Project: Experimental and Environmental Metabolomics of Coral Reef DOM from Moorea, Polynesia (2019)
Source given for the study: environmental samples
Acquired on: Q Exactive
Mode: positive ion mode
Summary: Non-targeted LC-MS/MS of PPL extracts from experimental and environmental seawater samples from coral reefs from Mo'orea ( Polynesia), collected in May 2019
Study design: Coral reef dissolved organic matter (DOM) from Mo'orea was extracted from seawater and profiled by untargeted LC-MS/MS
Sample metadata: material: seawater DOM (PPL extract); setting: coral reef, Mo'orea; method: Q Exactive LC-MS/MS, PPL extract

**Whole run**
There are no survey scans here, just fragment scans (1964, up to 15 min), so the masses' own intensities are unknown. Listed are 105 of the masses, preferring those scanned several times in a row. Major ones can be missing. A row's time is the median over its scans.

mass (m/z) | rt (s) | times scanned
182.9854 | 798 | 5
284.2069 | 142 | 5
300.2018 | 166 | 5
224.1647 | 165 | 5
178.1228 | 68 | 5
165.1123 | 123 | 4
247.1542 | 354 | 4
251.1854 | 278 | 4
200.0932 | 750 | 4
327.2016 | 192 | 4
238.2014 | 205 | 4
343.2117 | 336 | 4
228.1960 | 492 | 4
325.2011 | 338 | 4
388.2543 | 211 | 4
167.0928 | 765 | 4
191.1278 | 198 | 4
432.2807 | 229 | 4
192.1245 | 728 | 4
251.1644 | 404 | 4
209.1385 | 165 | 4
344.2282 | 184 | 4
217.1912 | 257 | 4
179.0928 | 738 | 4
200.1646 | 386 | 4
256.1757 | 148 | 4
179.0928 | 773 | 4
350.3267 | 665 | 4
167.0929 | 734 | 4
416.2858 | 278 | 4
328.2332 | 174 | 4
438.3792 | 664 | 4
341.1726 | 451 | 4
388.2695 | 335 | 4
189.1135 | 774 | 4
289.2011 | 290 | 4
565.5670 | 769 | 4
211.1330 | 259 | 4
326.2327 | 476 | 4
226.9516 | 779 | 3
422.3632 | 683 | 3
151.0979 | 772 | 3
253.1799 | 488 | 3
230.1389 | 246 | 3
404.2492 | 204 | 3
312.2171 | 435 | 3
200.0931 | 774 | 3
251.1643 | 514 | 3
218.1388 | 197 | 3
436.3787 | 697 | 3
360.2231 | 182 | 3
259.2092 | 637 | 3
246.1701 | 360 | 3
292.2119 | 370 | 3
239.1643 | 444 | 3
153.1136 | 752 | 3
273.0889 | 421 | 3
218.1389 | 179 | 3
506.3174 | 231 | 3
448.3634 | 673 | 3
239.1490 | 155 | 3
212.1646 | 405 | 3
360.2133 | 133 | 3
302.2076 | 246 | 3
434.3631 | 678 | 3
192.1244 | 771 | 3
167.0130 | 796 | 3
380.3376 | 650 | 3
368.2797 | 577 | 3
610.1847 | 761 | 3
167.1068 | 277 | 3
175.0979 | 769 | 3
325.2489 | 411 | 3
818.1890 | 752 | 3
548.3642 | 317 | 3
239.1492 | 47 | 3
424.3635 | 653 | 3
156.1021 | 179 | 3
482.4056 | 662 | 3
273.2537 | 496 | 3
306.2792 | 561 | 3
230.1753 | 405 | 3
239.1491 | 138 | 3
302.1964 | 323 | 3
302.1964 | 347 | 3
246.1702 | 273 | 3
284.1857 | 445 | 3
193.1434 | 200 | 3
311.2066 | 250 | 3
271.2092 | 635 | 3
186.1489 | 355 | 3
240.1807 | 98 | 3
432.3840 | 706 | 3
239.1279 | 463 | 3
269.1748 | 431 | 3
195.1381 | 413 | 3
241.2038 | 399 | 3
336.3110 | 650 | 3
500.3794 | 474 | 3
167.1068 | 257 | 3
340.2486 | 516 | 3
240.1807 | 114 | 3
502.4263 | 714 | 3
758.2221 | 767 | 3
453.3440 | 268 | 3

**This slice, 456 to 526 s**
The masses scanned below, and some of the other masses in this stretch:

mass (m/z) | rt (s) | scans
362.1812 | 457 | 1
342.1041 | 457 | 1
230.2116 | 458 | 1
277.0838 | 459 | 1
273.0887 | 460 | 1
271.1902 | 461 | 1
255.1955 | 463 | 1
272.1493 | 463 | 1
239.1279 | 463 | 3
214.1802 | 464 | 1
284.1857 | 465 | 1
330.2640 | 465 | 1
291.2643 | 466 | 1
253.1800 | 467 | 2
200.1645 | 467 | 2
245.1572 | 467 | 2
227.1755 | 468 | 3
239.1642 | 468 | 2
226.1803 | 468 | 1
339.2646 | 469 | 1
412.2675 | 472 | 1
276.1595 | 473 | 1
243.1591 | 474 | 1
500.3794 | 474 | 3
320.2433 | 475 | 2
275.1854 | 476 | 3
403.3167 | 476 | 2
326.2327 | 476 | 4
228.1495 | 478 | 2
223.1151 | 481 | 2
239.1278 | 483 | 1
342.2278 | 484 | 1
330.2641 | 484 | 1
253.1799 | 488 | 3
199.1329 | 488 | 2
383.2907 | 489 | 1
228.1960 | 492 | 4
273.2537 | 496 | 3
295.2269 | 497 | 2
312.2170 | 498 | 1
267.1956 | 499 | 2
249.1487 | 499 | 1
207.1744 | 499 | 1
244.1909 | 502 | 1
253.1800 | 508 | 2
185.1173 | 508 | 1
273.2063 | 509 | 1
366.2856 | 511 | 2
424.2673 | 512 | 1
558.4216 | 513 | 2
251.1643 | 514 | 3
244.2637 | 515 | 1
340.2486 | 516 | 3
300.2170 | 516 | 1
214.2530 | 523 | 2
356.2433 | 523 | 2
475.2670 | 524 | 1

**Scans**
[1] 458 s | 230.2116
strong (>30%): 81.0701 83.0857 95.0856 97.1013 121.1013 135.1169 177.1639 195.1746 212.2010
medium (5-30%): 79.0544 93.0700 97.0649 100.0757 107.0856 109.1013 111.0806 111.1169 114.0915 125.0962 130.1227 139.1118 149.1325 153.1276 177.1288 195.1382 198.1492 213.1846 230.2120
Ion formula C13H28NO2+; adduct and structure open. Likely class: Fatty Acyls.
Peaks: 230.2120 C13H28NO2+ precursor | 213.1846 C13H25O2+ loss of NH3 | 212.2010 C13H26NO+ loss of H2O | 195.1746 C13H23O+ loss of H2O + NH3 | 177.1639 C13H21+ loss of 2 H2O + NH3 | 153.1276 C10H17O+ | 149.1325 C11H17+ | 135.1169 C10H15+ | 130.1227 C7H16NO+ loss of C6H12O | 125.0962 C8H13O+ | 121.1013 C9H13+ | 114.0915 C6H12NO+ loss of C7H16O | 111.1169 C8H15+ loss of C5H13NO2 | 111.0806 C7H11O+ | 109.1013 C8H13+ | 107.0856 C8H11+ | 100.0757 C5H10NO+ loss of C8H18O | 97.1013 C7H13+ loss of C6H15NO2 | 97.0649 C6H9O+ | 95.0856 C7H11+ | 93.0700 C7H9+ | 83.0857 C6H11+ loss of C7H17NO2 | 81.0701 C6H9+ | 79.0544 C6H7+

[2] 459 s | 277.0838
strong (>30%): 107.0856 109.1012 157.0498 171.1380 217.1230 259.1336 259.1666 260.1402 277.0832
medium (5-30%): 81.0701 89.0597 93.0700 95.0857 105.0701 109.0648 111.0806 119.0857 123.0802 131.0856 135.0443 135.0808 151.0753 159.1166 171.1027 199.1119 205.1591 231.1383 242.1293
Tentative composition C13H18KO4+. This ion alone may not settle the call.
Peaks: 277.0832 C13H18KO4+ precursor | 171.1027 C9H15O3+ loss of C4H3KO | 159.1166 C12H15+ loss of CH3KO4 | 157.0498 C7H9O4+ loss of C6H9K | 151.0753 C9H11O2+ loss of C4H7KO2 | 135.0808 C9H11O+ loss of C4H7KO3 | 135.0443 C8H7O2+ loss of C5H11KO2 | 131.0856 C10H11+ loss of C3H7KO4 | 123.0802 C8H11O+ loss of C5H7KO3 | 119.0857 C9H11+ loss of C4H7KO4 | 111.0806 C7H11O+ loss of C6H7KO3 | 109.1012 C8H13+ loss of C5H5KO4 | 109.0648 C7H9O+ loss of C6H9KO3 | 107.0856 C8H11+ loss of C5H7KO4 | 105.0701 C8H9+ loss of C5H9KO4 | 95.0857 C7H11+ loss of C6H7KO4 | 93.0700 C7H9+ loss of C6H9KO4 | 89.0597 C4H9O2+ loss of C9H9KO2 | 81.0701 C6H9+ loss of C7H9KO4

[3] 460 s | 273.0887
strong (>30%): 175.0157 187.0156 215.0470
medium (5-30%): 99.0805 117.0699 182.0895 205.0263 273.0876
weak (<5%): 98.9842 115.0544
Tentative composition C12H18O5P+.
Peaks: 273.0876 C12H18O5P+ precursor | 215.0470 C9H12O4P+ loss of C3H6O | 205.0263 C7H10O5P+ loss of C5H8 | 187.0156 C7H8O4P+ loss of C5H10O | 175.0157 C6H8O4P+ loss of C6H10O | 117.0699 C9H9+ loss of C3H9O5P | 115.0544 C9H7+ | 99.0805 C6H11O+ loss of C6H7O4P | 98.9842 H4O4P+ loss of C12H14O

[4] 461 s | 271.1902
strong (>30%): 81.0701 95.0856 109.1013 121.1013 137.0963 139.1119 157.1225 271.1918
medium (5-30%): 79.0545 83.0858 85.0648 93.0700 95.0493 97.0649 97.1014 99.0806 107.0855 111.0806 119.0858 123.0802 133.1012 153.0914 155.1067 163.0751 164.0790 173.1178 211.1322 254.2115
Ion formula C15H27O4+; adduct and structure open.
Peaks: 271.1918 C15H27O4+ precursor | 211.1322 C12H19O3+ loss of C3H8O | 173.1178 C9H17O3+ loss of C6H10O | 157.1225 C9H17O2+ loss of C6H10O2 | 155.1067 C9H15O2+ loss of C6H12O2 | 153.0914 C9H13O2+ loss of C6H14O2 | 139.1119 C9H15O+ loss of C6H12O3 | 137.0963 C9H13O+ loss of C6H14O3 | 133.1012 C10H13+ | 123.0802 C8H11O+ loss of C7H16O3 | 121.1013 C9H13+ loss of C6H14O4 | 119.0858 C9H11+ | 111.0806 C7H11O+ loss of C8H16O3 | 109.1013 C8H13+ loss of C7H14O4 | 107.0855 C8H11+ loss of C7H16O4 | 99.0806 C6H11O+ loss of C9H16O3 | 97.1014 C7H13+ loss of C8H14O4 | 97.0649 C6H9O+ loss of C9H18O3 | 95.0856 C7H11+ loss of C8H16O4 | 95.0493 C6H7O+ loss of C9H20O3 | 93.0700 C7H9+ loss of C8H18O4 | 85.0648 C5H9O+ loss of C10H18O3 | 83.0858 C6H11+ loss of C9H16O4 | 81.0701 C6H9+ loss of C9H18O4 | 79.0545 C6H7+ loss of C9H20O4

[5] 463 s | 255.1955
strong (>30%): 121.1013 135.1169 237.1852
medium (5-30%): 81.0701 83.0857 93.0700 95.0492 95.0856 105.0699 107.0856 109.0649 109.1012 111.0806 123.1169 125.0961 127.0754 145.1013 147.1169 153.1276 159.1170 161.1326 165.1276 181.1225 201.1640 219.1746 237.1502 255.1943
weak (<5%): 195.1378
C15H27O3+; most likely C15H26O3 as [M+H]+. No structure assigned.
Peaks: 255.1943 C15H27O3+ precursor | 237.1852 C15H25O2+ loss of H2O | 219.1746 C15H23O+ loss of 2 H2O | 201.1640 C15H21+ loss of 3 H2O | 195.1378 C12H19O2+ loss of C3H8O | 181.1225 C11H17O2+ loss of C4H10O | 165.1276 C11H17O+ loss of C4H10O2 | 161.1326 C12H17+ | 159.1170 C12H15+ | 153.1276 C10H17O+ loss of C5H10O2 | 135.1169 C10H15+ loss of C5H12O3 | 127.0754 C7H11O2+ loss of C8H16O | 125.0961 C8H13O+ loss of C7H14O2 | 123.1169 C9H15+ loss of C6H12O3 | 121.1013 C9H13+ loss of C6H14O3 | 111.0806 C7H11O+ loss of C8H16O2 | 109.1012 C8H13+ loss of C7H14O3 | 109.0649 C7H9O+ loss of C8H18O2 | 107.0856 C8H11+ loss of C7H16O3 | 105.0699 C8H9+ | 95.0856 C7H11+ loss of C8H16O3 | 95.0492 C6H7O+ loss of C9H20O2 | 93.0700 C7H9+ loss of C8H18O3 | 83.0857 C6H11+ loss of C9H16O3 | 81.0701 C6H9+ loss of C9H18O3

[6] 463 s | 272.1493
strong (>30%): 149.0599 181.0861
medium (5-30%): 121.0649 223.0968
C13H22NO5+; most likely C13H18O5 as [M+NH4]+. No structure assigned.
Peaks: 223.0968 C12H15O4+ | 181.0861 C10H13O3+ loss of C3H9NO2 | 149.0599 C9H9O2+ | 121.0649 C8H9O+ loss of C5H13NO4

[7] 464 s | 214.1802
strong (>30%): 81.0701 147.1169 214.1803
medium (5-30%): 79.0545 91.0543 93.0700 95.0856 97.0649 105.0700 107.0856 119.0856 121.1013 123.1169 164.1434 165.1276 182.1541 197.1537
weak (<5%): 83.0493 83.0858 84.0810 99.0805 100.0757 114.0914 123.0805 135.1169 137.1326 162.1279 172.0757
Ion formula C12H24NO2+; adduct and structure open.
Peaks: 214.1803 C12H24NO2+ precursor | 197.1537 C12H21O2+ loss of NH3 | 182.1541 C11H20NO+ loss of CH4O | 165.1276 C11H17O+ | 164.1434 C11H18N+ | 162.1279 C11H16N+ | 147.1169 C11H15+ | 137.1326 C10H17+ loss of C2H7NO2 | 135.1169 C10H15+ | 123.1169 C9H15+ loss of C3H9NO2 | 121.1013 C9H13+ | 119.0856 C9H11+ | 114.0914 C6H12NO+ loss of C6H12O | 107.0856 C8H11+ | 105.0700 C8H9+ | 100.0757 C5H10NO+ loss of C7H14O | 99.0805 C6H11O+ loss of C6H13NO | 97.0649 C6H9O+ loss of C6H15NO | 95.0856 C7H11+ loss of C5H13NO2 | 93.0700 C7H9+ | 91.0543 C7H7+ | 84.0810 C5H10N+ loss of C7H14O2 | 83.0858 C6H11+ loss of C6H13NO2 | 83.0493 C5H7O+ loss of C7H17NO | 81.0701 C6H9+ loss of C6H15NO2 | 79.0545 C6H7+

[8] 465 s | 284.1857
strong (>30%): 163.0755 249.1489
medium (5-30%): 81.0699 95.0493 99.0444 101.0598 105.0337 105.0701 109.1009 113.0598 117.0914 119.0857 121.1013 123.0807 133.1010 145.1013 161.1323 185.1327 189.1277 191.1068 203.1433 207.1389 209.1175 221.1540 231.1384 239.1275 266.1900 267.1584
C15H26NO4+; most likely C15H22O4 as [M+NH4]+. No structure assigned.
Peaks: 267.1584 C15H23O4+ loss of NH3 | 249.1489 C15H21O3+ loss of H2O + NH3 | 239.1275 C13H19O4+ loss of C2H7N | 231.1384 C15H19O2+ loss of 2 H2O + NH3 | 221.1540 C14H21O2+ loss of CH5NO2 | 209.1175 C12H17O3+ loss of C3H9NO | 207.1389 C13H19O2+ loss of C2H7NO2 | 203.1433 C14H19O+ | 191.1068 C12H15O2+ | 189.1277 C13H17O+ | 185.1327 C14H17+ | 161.1323 C12H17+ loss of C3H9NO4 | 145.1013 C11H13+ | 133.1010 C10H13+ loss of C5H13NO4 | 123.0807 C8H11O+ loss of C7H15NO3 | 121.1013 C9H13+ loss of C6H13NO4 | 119.0857 C9H11+ loss of C6H15NO4 | 117.0914 C6H13O2+ loss of C9H13NO2 | 113.0598 C6H9O2+ loss of C9H17NO2 | 109.1009 C8H13+ loss of C7H13NO4 | 105.0701 C8H9+ loss of C7H17NO4 | 105.0337 C7H5O+ | 101.0598 C5H9O2+ loss of C10H17NO2 | 99.0444 C5H7O2+ loss of C10H19NO2 | 95.0493 C6H7O+ loss of C9H19NO3 | 81.0699 C6H9+

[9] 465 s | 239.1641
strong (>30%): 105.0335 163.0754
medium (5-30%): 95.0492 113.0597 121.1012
C14H23O3+; most likely C14H22O3 as [M+H]+. No structure assigned.
Peaks: 121.1012 C9H13+ loss of C5H10O3 | 113.0597 C6H9O2+ loss of C8H14O | 105.0335 C7H5O+ | 95.0492 C6H7O+ loss of C8H16O2

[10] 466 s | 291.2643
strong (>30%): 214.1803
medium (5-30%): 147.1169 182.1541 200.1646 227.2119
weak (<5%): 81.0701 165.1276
Formula candidates: C15H35N2O3+, score 0.27. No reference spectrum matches.

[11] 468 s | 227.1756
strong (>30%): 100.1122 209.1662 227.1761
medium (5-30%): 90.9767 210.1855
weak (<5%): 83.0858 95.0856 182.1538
Tentatively 1,8-diazacyclotetradecane-2,7-dione, O=C1CCCCC(=O)NCCCCCCN1 (C12H22N2O2, [M+H]+).
Peaks: 227.1761 C12H23N2O2+ precursor | 182.1538 C11H20NO+ loss of CH3NO | 100.1122 C6H14N+ loss of C6H9NO2 | 95.0856 C7H11+ loss of C5H12N2O2 | 83.0858 C6H11+ loss of C6H12N2O2
Structure candidates for C12H22N2O2 [M+H]+, most likely first: 1,8-diazacyclotetradecane-2,7-dione, O=C1CCCCC(=O)NCCCCCCN1 (0.61) | not listed (0.39)

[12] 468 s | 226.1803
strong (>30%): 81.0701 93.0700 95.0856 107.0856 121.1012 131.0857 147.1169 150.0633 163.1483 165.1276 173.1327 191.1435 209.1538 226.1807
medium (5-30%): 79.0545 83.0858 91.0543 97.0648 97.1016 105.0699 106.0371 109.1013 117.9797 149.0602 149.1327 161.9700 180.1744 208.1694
Ion formula C13H24NO2+; adduct and structure open.
Peaks: 226.1807 C13H24NO2+ precursor | 209.1538 C13H21O2+ loss of NH3 | 208.1694 C13H22NO+ loss of H2O | 191.1435 C13H19O+ loss of H2O + NH3 | 180.1744 C12H22N+ loss of CH2O2 | 173.1327 C13H17+ loss of 2 H2O + NH3 | 165.1276 C11H17O+ loss of C2H7NO | 163.1483 C12H19+ loss of CH5NO2 | 149.1327 C11H17+ loss of C2H7NO2 | 147.1169 C11H15+ | 131.0857 C10H11+ | 121.1012 C9H13+ loss of C4H11NO2 | 109.1013 C8H13+ loss of C5H11NO2 | 107.0856 C8H11+ loss of C5H13NO2 | 105.0699 C8H9+ | 97.1016 C7H13+ loss of C6H11NO2 | 97.0648 C6H9O+ loss of C7H15NO | 95.0856 C7H11+ loss of C6H13NO2 | 93.0700 C7H9+ loss of C6H15NO2 | 91.0543 C7H7+ | 83.0858 C6H11+ loss of C7H13NO2 | 81.0701 C6H9+ loss of C7H15NO2 | 79.0545 C6H7+ loss of C7H17NO2

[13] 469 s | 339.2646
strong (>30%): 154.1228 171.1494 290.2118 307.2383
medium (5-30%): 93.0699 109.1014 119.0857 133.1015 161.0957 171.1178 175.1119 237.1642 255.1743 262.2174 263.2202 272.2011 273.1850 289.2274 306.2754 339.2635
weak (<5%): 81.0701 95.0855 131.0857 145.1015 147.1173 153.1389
Tentative composition C19H35N2O3+.
Peaks: 339.2635 C19H35N2O3+ precursor | 307.2383 C18H31N2O2+ loss of CH4O | 290.2118 C18H28NO2+ | 289.2274 C18H29N2O+ | 272.2011 C18H26NO+ | 262.2174 C17H28NO+ loss of C2H7NO2 | 175.1119 C12H15O+ | 171.1494 C9H19N2O+ loss of C10H16O2 | 171.1178 C13H15+ | 161.0957 C11H13O+ | 154.1228 C9H16NO+ loss of C10H19NO2 | 153.1389 C9H17N2+ loss of C10H18O3 | 147.1173 C11H15+ loss of C8H20N2O3 | 145.1015 C11H13+ | 133.1015 C10H13+ | 131.0857 C10H11+ | 119.0857 C9H11+ | 109.1014 C8H13+ | 95.0855 C7H11+ | 93.0699 C7H9+ | 81.0701 C6H9+

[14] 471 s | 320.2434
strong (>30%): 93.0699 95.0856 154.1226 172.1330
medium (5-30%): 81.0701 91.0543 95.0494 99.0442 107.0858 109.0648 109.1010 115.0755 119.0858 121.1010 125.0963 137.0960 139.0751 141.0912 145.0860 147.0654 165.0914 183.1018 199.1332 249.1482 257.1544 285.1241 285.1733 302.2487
Tentative composition C16H34NO5+.
Peaks: 172.1330 C9H18NO2+ loss of C7H16O3 | 165.0914 C10H13O2+ | 154.1226 C9H16NO+ | 147.0654 C6H11O4+ loss of C10H23NO | 145.0860 C7H13O3+ loss of C9H21NO2 | 141.0912 C8H13O2+ | 139.0751 C8H11O2+ | 137.0960 C9H13O+ | 125.0963 C8H13O+ | 121.1010 C9H13+ | 119.0858 C9H11+ | 115.0755 C6H11O2+ | 109.1010 C8H13+ | 109.0648 C7H9O+ | 107.0858 C8H11+ | 99.0442 C5H7O2+ | 95.0856 C7H11+ | 95.0494 C6H7O+ | 93.0699 C7H9+ | 91.0543 C7H7+ | 81.0701 C6H9+

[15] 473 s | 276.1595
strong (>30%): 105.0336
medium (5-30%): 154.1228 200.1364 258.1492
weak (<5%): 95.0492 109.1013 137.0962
Ion formula C16H22NO3+; adduct and structure open.
Peaks: 258.1492 C16H20NO2+ loss of H2O | 154.1228 C9H16NO+ loss of C7H6O2 | 137.0962 C9H13O+ loss of C7H9NO2 | 109.1013 C8H13+ loss of C8H9NO3 | 105.0336 C7H5O+ loss of C9H17NO2 | 95.0492 C6H7O+ loss of C10H15NO2

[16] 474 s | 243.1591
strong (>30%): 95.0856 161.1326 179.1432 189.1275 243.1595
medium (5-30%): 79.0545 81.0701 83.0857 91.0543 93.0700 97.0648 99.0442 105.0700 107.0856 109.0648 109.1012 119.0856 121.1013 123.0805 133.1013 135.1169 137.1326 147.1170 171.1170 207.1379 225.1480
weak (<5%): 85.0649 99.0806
Ion formula C13H23O4+; adduct and structure open. Likely class: Fatty Acyls.
Peaks: 243.1595 C13H23O4+ precursor | 225.1480 C13H21O3+ loss of H2O | 207.1379 C13H19O2+ loss of 2 H2O | 189.1275 C13H17O+ loss of 3 H2O | 179.1432 C12H19O+ loss of CH2O2 + H2O | 171.1170 C13H15+ | 161.1326 C12H17+ | 147.1170 C11H15+ | 137.1326 C10H17+ loss of C3H6O4 | 135.1169 C10H15+ loss of C3H8O4 | 133.1013 C10H13+ | 123.0805 C8H11O+ loss of C5H12O3 | 121.1013 C9H13+ loss of C4H10O4 | 119.0856 C9H11+ | 109.1012 C8H13+ loss of C5H10O4 | 109.0648 C7H9O+ loss of C6H14O3 | 107.0856 C8H11+ loss of C5H12O4 | 105.0700 C8H9+ | 99.0806 C6H11O+ loss of C7H12O3 | 99.0442 C5H7O2+ loss of C8H16O2 | 97.0648 C6H9O+ loss of C7H14O3 | 95.0856 C7H11+ loss of C6H12O4 | 93.0700 C7H9+ loss of C6H14O4 | 91.0543 C7H7+ | 85.0649 C5H9O+ loss of C8H14O3 | 83.0857 C6H11+ loss of C7H12O4 | 81.0701 C6H9+ loss of C7H14O4 | 79.0545 C6H7+ loss of C7H16O4

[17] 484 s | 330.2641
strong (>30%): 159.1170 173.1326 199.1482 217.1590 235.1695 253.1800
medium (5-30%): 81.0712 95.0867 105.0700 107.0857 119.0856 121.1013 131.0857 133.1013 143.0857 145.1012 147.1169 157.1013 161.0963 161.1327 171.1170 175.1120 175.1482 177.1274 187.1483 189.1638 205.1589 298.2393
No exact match. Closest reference: 12-Hydroxy-6-epi-albrassitriol, CC1(C)CCCC2(C)C1C(O)C=C(CO)C2(O)CO ([M+NH4]+ 288.2169), shifted by +42.0470 (+C3H6). That gives C18H32O4 ([M+NH4]+). Treat the relationship as a lead only.
Peaks: 235.1695 C15H23O2+ | 217.1590 C15H21O+ | 199.1482 C15H19+ | 177.1274 C12H17O+ | 175.1482 C13H19+ | 173.1326 C13H17+ | 171.1170 C13H15+ | 161.1327 C12H17+ | 161.0963 C11H13O+ | 159.1170 C12H15+ | 157.1013 C12H13+ | 147.1169 C11H15+ | 145.1012 C11H13+ | 143.0857 C11H11+ | 133.1013 C10H13+ | 131.0857 C10H11+ | 121.1013 C9H13+ | 119.0856 C9H11+ | 107.0857 C8H11+ | 105.0700 C8H9+

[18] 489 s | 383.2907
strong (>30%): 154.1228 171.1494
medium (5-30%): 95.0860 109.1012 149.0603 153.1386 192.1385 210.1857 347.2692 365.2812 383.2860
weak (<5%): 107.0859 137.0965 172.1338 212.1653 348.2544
C21H39N2O4+; most likely C21H38N2O4 as [M+H]+. No structure assigned.
Peaks: 365.2812 C21H37N2O3+ loss of H2O | 348.2544 C21H34NO3+ loss of H2O + NH3 | 347.2692 C21H35N2O2+ loss of 2 H2O | 212.1653 C12H22NO2+ loss of C9H17NO2 | 210.1857 C13H24NO+ loss of C8H15NO3 | 192.1385 C12H18NO+ loss of C9H21NO3 | 172.1338 C9H18NO2+ | 171.1494 C9H19N2O+ | 154.1228 C9H16NO+ | 153.1386 C9H17N2+ | 149.0603 C9H9O2+ | 137.0965 C9H13O+ | 109.1012 C8H13+ | 107.0859 C8H11+ | 95.0860 C7H11+

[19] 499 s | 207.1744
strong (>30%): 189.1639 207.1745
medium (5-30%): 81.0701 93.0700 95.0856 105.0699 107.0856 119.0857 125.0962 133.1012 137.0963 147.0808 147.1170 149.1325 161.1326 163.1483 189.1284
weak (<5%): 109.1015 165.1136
Ion formula C14H23O+; adduct and structure open.
Peaks: 207.1745 C14H23O+ precursor | 189.1639 C14H21+ loss of H2O | 163.1483 C12H19+ loss of C2H4O | 161.1326 C12H17+ loss of C2H6O | 149.1325 C11H17+ loss of C3H6O | 147.1170 C11H15+ loss of C3H8O | 137.0963 C9H13O+ loss of C5H10 | 133.1012 C10H13+ loss of C4H10O | 125.0962 C8H13O+ loss of C6H10 | 119.0857 C9H11+ loss of C5H12O | 109.1015 C8H13+ loss of C6H10O | 107.0856 C8H11+ loss of C6H12O | 105.0699 C8H9+ loss of C6H14O | 95.0856 C7H11+ loss of C7H12O | 93.0700 C7H9+ loss of C7H14O | 81.0701 C6H9+ loss of C8H14O

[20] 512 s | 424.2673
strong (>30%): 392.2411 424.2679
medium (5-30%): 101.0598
C21H39NNaO6+; most likely C21H39NO6 as [M+Na]+. No structure assigned.
Peaks: 424.2679 C21H39NNaO6+ precursor | 392.2411 C20H35NNaO5+ loss of CH4O | 101.0598 C5H9O2+

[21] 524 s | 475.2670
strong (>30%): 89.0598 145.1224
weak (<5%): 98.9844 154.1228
C20H44O10P+; most likely C20H43O10P as [M+H]+. No structure assigned. Likely class: Organic phosphoric acids and derivatives.
Peaks: 145.1224 C8H17O2+ | 98.9844 H4O4P+ | 89.0598 C4H9O2+
Structure candidates for C20H43O10P [M+H]+, most likely first: CCCCOCCOCCOP(=O)(OCCOCCO)OCCOCCOCCCC (in silico) (0.11) | not listed (0.89)

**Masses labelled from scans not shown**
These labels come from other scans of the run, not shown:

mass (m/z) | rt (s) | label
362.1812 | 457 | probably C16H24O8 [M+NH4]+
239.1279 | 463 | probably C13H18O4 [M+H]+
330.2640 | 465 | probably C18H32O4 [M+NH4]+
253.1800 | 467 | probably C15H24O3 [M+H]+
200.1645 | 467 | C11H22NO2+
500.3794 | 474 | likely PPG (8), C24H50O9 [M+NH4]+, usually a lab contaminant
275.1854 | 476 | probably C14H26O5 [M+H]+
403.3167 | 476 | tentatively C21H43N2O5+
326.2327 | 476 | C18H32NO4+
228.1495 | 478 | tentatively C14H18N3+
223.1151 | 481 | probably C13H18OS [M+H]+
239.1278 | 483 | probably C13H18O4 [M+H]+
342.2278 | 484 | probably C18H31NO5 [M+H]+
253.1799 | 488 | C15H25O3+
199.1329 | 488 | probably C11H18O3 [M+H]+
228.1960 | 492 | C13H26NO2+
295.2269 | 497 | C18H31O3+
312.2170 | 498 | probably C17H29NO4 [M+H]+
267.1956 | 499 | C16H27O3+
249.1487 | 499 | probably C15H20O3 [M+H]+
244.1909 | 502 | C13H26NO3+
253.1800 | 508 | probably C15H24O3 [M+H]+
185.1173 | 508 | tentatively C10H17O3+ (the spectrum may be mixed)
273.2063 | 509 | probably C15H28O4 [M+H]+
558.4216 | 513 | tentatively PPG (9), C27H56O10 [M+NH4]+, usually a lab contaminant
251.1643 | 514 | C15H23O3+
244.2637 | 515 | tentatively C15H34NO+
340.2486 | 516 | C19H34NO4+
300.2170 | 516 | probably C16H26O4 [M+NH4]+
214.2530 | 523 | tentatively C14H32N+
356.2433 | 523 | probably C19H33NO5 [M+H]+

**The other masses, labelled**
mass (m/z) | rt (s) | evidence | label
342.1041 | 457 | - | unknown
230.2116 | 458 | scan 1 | C13H28NO2+
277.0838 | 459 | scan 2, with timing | probably [M+K]+ of the molecule that gives 239.1279 (C13H18O4)
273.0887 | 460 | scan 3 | tentatively C12H18O5P+
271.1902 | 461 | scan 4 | C15H27O4+
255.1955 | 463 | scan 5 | probably C15H26O3 [M+H]+
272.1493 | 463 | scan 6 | probably C13H18O5 [M+NH4]+
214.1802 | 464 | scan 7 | C12H24NO2+
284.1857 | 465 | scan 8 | probably C15H22O4 [M+NH4]+
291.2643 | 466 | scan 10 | unknown
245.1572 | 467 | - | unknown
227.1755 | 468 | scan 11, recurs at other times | tentatively 1,8-diazacyclotetradecane-2,7-dione, C12H22N2O2 [M+H]+, usually a lab contaminant (perhaps background, or a peak's tail)
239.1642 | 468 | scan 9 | probably C14H22O3 [M+H]+
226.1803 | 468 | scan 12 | C13H24NO2+
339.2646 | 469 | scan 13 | tentatively C19H35N2O3+
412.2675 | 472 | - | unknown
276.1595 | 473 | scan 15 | C16H22NO3+
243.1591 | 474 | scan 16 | C13H23O4+
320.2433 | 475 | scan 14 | tentatively C16H34NO5+
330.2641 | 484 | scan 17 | probably C18H32O4 [M+NH4]+
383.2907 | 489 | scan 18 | probably C21H38N2O4 [M+H]+
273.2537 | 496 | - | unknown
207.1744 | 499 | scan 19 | C14H23O+
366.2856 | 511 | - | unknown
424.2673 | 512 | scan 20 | probably C21H39NO6 [M+Na]+
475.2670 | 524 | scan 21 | probably C20H43O10P [M+H]+

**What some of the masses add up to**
- At 463 s, 2 masses probably come from one molecule, C13H18O4: 239.1279 [M+H]+ and 277.0838 [M+K]+.